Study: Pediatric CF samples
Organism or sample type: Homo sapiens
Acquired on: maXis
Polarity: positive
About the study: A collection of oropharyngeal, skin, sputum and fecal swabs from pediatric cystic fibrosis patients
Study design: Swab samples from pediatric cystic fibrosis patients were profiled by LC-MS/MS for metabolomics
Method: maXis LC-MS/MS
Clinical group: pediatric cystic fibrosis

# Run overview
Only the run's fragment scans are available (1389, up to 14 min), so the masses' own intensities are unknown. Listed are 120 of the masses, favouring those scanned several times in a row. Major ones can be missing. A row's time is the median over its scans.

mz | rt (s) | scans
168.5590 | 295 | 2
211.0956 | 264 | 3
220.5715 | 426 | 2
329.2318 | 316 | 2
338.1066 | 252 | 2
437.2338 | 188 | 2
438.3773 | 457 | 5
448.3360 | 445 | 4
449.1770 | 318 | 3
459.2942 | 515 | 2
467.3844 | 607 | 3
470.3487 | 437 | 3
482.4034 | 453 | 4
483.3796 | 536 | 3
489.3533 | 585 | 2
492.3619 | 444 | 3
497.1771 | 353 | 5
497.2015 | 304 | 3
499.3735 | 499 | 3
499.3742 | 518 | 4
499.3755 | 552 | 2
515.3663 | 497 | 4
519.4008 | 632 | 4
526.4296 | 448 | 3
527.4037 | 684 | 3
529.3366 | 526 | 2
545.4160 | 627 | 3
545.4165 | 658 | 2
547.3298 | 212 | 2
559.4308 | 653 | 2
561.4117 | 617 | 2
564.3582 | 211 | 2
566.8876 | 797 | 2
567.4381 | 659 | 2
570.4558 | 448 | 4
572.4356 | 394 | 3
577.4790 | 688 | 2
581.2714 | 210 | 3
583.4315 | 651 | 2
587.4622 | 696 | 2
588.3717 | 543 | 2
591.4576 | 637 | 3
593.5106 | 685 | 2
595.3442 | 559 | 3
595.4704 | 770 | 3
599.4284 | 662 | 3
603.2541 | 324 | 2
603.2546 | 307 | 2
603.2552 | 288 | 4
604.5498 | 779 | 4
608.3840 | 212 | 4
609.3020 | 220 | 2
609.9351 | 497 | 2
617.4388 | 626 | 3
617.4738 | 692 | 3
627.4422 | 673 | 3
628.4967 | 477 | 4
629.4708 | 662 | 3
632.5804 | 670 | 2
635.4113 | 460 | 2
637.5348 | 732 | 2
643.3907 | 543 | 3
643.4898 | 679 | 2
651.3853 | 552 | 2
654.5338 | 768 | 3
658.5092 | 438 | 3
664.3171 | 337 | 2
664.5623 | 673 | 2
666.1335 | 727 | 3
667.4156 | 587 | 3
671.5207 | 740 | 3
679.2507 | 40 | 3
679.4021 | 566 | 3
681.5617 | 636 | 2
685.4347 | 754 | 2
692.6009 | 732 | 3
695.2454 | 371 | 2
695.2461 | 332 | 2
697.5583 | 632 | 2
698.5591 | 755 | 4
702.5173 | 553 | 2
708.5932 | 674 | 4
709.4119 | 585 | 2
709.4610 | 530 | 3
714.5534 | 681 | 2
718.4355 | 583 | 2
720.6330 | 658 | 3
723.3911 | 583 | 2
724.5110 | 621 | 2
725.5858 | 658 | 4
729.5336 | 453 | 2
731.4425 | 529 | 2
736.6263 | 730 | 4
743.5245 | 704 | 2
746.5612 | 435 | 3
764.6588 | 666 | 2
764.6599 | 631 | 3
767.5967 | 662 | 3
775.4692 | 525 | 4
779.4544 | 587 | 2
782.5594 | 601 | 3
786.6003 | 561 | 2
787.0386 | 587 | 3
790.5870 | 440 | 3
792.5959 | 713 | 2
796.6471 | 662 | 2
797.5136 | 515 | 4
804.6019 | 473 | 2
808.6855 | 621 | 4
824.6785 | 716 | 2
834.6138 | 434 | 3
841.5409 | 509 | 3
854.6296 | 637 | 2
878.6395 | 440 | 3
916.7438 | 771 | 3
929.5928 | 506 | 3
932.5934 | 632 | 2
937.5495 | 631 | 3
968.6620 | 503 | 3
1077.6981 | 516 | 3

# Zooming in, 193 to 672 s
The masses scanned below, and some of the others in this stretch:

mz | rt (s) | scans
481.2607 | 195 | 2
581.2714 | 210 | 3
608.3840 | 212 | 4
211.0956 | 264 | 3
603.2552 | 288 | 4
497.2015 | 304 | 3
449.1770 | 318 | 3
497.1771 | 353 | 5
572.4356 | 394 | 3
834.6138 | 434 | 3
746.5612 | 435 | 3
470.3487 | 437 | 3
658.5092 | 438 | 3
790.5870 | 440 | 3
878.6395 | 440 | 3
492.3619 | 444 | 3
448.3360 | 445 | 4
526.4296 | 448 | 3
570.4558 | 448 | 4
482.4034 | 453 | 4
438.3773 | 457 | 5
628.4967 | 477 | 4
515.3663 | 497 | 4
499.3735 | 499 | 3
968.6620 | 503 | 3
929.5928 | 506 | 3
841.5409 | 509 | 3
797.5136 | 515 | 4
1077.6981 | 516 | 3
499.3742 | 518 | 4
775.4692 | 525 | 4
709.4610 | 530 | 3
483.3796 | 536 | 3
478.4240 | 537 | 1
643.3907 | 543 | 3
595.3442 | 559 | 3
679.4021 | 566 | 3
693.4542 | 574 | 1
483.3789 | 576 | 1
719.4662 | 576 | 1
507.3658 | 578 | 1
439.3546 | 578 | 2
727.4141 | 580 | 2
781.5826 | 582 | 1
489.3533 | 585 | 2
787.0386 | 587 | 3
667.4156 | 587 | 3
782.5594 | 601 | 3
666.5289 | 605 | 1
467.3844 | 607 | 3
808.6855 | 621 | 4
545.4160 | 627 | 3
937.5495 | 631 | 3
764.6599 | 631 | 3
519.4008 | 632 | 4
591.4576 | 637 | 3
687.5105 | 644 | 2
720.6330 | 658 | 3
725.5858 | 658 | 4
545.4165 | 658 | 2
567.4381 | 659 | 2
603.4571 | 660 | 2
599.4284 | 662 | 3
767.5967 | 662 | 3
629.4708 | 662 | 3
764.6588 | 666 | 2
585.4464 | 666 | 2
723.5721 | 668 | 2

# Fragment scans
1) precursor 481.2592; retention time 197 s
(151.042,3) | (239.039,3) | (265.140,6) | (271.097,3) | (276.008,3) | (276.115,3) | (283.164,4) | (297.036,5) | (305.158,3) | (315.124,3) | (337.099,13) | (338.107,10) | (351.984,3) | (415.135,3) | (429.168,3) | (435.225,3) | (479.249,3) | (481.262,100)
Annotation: Best ion formula, uncertain: C20H42NaO11+. Another ion of the same compound would help confirm this.

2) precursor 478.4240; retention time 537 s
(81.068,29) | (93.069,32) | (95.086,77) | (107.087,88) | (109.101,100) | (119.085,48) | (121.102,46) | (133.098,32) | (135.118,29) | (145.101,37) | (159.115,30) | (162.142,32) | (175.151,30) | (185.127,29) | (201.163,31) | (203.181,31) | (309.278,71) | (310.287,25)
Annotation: Fragment formulas: 109.101 C8H13+, 95.086 C7H11+. Composition C30H56NO3+; not identified further.

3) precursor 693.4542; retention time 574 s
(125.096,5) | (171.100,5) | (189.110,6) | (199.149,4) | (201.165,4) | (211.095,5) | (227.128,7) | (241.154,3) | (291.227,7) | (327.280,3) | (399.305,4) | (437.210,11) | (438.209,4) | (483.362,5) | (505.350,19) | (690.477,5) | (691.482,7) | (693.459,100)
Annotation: Fragments with one fitting formula: 125.096 C8H13O+.

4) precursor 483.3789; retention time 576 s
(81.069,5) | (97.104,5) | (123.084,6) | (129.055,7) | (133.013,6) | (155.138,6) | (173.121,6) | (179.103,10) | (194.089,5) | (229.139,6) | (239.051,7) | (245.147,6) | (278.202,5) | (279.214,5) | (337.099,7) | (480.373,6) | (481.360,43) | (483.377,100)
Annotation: Best ion formula, uncertain: C30H52NaO3+. A better scan would help confirm this.

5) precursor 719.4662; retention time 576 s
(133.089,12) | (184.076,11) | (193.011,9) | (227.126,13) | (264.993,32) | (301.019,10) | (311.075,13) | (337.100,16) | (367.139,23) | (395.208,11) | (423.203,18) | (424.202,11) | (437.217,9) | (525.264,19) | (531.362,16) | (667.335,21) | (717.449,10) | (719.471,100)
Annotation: Not annotated.

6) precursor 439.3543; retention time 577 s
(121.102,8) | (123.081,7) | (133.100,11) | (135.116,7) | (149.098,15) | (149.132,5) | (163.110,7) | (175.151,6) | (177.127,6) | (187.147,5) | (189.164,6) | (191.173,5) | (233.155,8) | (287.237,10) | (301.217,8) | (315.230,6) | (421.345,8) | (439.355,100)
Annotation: Neutral losses: H2O to 421.345. Fragment formulas: 301.217 C20H29O2+, 287.237 C20H31O+, 121.102 C9H13+. Best ion formula, uncertain: C30H47O2+.

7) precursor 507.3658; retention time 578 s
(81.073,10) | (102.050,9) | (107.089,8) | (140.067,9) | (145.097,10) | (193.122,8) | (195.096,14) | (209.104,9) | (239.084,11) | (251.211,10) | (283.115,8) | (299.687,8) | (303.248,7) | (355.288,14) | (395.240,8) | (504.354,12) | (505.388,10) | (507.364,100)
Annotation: Best ion formula, uncertain: C30H51O6+.

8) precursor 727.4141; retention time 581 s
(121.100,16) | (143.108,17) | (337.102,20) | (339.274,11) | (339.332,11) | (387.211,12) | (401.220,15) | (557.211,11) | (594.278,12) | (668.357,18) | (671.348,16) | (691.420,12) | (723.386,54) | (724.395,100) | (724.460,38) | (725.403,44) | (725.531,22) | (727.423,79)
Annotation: No annotation.

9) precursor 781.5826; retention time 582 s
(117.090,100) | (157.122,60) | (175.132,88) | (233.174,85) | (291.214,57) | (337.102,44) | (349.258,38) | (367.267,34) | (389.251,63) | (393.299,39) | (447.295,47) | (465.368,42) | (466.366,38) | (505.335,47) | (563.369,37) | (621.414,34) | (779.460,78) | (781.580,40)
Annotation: Fragments with one fitting formula: 157.122 C9H17O2+.

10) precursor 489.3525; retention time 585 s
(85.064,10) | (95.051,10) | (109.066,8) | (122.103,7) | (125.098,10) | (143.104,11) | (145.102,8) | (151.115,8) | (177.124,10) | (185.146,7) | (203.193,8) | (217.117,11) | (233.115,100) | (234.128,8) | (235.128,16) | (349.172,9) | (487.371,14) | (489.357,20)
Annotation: Ion C28H50NaO5+, likely [M+Na]+ of C28H50O5; structure open. A better scan would help confirm this.

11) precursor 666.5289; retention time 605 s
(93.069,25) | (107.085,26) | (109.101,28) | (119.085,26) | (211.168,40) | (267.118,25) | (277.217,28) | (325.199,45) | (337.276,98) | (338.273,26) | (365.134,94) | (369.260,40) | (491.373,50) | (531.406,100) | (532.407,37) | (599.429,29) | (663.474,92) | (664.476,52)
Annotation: Best ion formula, uncertain: C39H72NO7+.

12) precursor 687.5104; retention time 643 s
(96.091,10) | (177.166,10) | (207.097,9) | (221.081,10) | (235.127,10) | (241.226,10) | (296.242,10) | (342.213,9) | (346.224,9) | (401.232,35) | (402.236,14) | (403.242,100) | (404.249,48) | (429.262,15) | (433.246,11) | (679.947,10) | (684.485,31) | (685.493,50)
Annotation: Unknown.

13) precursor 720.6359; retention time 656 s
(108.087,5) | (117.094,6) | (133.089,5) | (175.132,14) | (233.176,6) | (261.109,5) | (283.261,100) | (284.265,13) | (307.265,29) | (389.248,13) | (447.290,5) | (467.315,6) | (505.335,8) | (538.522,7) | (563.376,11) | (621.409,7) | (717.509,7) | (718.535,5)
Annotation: Best ion formula, uncertain: C41H86NO8+. A better scan would help confirm this.
Structure candidates for C41H82O8 [M+NH4]+, most likely first:
  CCCCCCCCCCCCCCCC(=O)OCCOCCOCCOCCOCCOCCOCCCCCCCCCCCCC: 28%
  something else: 72%

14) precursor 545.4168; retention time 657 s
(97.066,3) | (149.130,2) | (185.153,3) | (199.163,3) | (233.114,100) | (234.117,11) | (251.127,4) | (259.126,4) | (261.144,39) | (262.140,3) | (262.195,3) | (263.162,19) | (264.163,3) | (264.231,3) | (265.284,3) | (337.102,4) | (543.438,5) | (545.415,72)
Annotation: Ion C32H58NaO5+, likely [M+Na]+ of C32H58O5; structure open. A better scan would help confirm this.

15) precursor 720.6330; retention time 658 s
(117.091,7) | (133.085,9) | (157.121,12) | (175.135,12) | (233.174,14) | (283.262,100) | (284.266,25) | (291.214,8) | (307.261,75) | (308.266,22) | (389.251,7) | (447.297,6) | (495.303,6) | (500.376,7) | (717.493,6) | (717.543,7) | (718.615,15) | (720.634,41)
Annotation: [M+NH4]+ of C41H82O8; a weak lead is CCCCCCCCCCCCCCCC(=O)OCCOCCOCCOCCOCCOCCOCCCCCCCCCCCCC or something close to it. A better scan would help confirm this.

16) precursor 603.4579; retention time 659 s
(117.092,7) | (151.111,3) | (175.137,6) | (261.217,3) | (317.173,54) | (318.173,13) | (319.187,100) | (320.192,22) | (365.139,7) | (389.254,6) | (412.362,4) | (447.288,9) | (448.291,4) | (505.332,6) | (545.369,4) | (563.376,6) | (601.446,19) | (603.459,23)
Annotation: Best ion formula, uncertain: C35H64NaO6+.

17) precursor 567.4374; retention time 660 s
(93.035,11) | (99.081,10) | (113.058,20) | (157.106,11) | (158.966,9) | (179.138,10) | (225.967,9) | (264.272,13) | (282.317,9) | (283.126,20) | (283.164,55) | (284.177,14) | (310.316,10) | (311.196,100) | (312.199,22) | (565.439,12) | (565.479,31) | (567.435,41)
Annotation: Assigned ions: 311.196 C19H28NaO2+, 99.081 C6H11O+. Best ion formula, uncertain: C35H60NaO4+.

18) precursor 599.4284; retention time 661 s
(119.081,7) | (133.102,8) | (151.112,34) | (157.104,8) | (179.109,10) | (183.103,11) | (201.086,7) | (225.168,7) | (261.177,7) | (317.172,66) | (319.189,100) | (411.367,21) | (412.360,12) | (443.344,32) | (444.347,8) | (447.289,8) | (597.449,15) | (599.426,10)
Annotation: Fragments with one fitting formula: 151.112 C10H15O+, 119.081 C4H11N2O2+.

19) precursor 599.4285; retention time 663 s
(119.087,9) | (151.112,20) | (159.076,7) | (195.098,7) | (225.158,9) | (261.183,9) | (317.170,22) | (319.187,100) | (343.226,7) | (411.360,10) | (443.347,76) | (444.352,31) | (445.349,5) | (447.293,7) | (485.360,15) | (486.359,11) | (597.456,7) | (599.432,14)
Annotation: Best ion formula, uncertain: C37H59O6+. A better scan would help confirm this. Much of the strong signal is not assigned to this ion.

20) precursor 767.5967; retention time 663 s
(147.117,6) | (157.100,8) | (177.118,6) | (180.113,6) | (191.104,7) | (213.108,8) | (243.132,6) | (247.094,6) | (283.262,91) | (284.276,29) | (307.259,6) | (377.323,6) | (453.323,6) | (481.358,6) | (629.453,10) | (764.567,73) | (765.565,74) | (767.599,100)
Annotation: Fragments with one fitting formula: 157.100 C12H13+, 147.117 C11H15+.

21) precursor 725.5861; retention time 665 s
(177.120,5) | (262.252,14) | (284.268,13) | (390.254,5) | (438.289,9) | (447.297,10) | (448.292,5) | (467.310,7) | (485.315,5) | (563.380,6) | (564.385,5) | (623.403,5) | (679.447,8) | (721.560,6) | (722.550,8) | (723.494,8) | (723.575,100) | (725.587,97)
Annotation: Appears at about the same time as scan 15, and together they fit one molecule, C41H82O8, as [M+NH4]+ there and [M+Na]+ here. That would make the ion C41H82NaO8+.

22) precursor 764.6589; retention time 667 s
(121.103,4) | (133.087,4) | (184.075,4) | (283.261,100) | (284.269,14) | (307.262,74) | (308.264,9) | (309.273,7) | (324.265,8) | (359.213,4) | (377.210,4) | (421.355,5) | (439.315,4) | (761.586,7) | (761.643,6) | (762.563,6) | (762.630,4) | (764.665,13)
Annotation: Assigned ions: 307.262 C20H35O2+, 283.261 C18H35O2+, 184.075 C12H10NO+. Best ion formula, uncertain: C43H90NO9+.
Structure candidates for C43H86O9 [M+NH4]+, most likely first:
  CCCCCCCCCCCCCCCC(=O)OCCOCCOCCOCCOCCOCCOCCOCCCCCCCCCCCCC: 48%
  something else: 52%

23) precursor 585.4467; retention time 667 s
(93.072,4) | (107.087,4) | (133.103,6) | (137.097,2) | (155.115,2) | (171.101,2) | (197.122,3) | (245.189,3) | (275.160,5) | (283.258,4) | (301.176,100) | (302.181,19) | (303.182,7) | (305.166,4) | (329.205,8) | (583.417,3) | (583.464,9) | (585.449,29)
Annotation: Best ion formula, uncertain: C37H61O5+. A better scan would help confirm this. Much of the strong signal is not assigned to this ion.

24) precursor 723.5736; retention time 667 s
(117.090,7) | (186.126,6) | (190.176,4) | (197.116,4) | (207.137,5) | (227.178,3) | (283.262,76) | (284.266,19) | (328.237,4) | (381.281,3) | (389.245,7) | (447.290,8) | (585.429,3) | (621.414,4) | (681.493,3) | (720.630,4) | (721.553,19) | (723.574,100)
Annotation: Best ion formula, uncertain: C43H79O8+.

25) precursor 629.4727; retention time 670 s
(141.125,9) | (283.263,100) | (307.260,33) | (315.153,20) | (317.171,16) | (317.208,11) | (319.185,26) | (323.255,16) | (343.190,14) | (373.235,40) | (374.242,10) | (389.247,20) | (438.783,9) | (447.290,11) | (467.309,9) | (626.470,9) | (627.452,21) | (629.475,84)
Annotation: Assigned product ions: 373.235 C21H34NaO4+, 323.255 C18H36NaO3+, 307.260 C18H36NaO2+, 283.263 C18H35O2+. Best ion formula, uncertain: C37H66NaO6+.

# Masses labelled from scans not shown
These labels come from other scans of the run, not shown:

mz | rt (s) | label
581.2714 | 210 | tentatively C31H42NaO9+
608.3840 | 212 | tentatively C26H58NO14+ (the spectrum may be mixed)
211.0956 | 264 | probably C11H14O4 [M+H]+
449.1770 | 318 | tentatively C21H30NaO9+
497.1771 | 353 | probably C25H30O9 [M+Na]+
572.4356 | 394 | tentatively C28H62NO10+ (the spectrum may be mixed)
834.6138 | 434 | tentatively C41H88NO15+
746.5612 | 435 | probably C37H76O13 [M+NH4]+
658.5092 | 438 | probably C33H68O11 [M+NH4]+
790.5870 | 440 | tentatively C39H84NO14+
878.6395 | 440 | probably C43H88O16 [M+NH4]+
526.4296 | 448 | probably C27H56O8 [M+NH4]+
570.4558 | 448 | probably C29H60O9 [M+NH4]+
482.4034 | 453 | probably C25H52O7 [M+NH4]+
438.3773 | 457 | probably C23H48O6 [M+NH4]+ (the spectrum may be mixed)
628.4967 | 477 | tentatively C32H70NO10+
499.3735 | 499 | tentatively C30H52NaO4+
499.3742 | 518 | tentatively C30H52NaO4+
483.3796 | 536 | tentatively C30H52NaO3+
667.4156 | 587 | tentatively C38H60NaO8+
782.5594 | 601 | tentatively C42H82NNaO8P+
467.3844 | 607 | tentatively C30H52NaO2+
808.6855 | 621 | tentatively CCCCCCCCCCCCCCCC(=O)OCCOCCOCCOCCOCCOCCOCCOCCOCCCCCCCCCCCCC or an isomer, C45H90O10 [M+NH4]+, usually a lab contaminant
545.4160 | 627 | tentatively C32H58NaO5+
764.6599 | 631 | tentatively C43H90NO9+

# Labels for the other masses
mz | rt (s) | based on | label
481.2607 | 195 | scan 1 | tentatively C20H42NaO11+
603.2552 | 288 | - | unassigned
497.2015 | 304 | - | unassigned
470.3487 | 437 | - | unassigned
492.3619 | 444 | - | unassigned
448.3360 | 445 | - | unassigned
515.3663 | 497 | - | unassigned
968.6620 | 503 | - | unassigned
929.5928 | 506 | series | likely an ethoxylated polymer, one of a series 44.026 Da apart in neutral mass
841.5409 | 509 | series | likely an ethoxylated polymer, one of a series 44.026 Da apart in neutral mass
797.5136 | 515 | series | likely an ethoxylated polymer, one of a series 44.026 Da apart in neutral mass
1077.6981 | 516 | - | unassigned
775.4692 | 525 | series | likely an ethoxylated polymer, one of a series 44.026 Da apart in neutral mass
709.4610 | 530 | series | likely an ethoxylated polymer, one of a series 44.026 Da apart in neutral mass
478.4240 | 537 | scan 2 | probably C30H56NO3+
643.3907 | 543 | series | likely an ethoxylated polymer, one of a series 44.026 Da apart in neutral mass
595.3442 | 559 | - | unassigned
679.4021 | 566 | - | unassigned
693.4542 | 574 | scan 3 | unassigned
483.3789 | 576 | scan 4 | tentatively C30H52NaO3+
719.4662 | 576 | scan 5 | unassigned
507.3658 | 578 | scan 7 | tentatively C30H51O6+
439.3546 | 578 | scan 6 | tentatively C30H47O2+
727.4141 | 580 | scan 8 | unassigned
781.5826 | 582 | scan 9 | unassigned
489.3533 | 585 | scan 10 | probably C28H50O5 [M+Na]+
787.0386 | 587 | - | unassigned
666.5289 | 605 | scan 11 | tentatively C39H72NO7+
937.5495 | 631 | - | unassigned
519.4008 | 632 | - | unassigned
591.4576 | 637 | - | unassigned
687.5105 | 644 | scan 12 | unassigned
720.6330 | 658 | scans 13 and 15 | tentatively CCCCCCCCCCCCCCCC(=O)OCCOCCOCCOCCOCCOCCOCCCCCCCCCCCCC or an isomer, C41H82O8 [M+NH4]+, usually a lab contaminant
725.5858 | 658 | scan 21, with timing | probably [M+Na]+ of the molecule that gives 720.6330 (C41H82O8), usually a lab contaminant
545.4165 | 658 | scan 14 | probably C32H58O5 [M+Na]+
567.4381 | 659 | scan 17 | tentatively C35H60NaO4+
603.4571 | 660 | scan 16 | tentatively C35H64NaO6+
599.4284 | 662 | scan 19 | tentatively C37H59O6+ (the spectrum may be mixed)
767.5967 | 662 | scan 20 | unassigned
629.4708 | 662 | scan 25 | tentatively C37H66NaO6+
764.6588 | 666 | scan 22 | tentatively C43H90NO9+
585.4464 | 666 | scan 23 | tentatively C37H61O5+ (the spectrum may be mixed)
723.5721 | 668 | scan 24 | tentatively C43H79O8+

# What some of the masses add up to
- At 658 s, 2 masses probably come from one molecule, tentatively CCCCCCCCCCCCCCCC(=O)OCCOCCOCCOCCOCCOCCOCCCCCCCCCCCCC or an isomer (C41H82O8), usually a lab contaminant: 720.6330 [M+NH4]+ and 725.5858 [M+Na]+.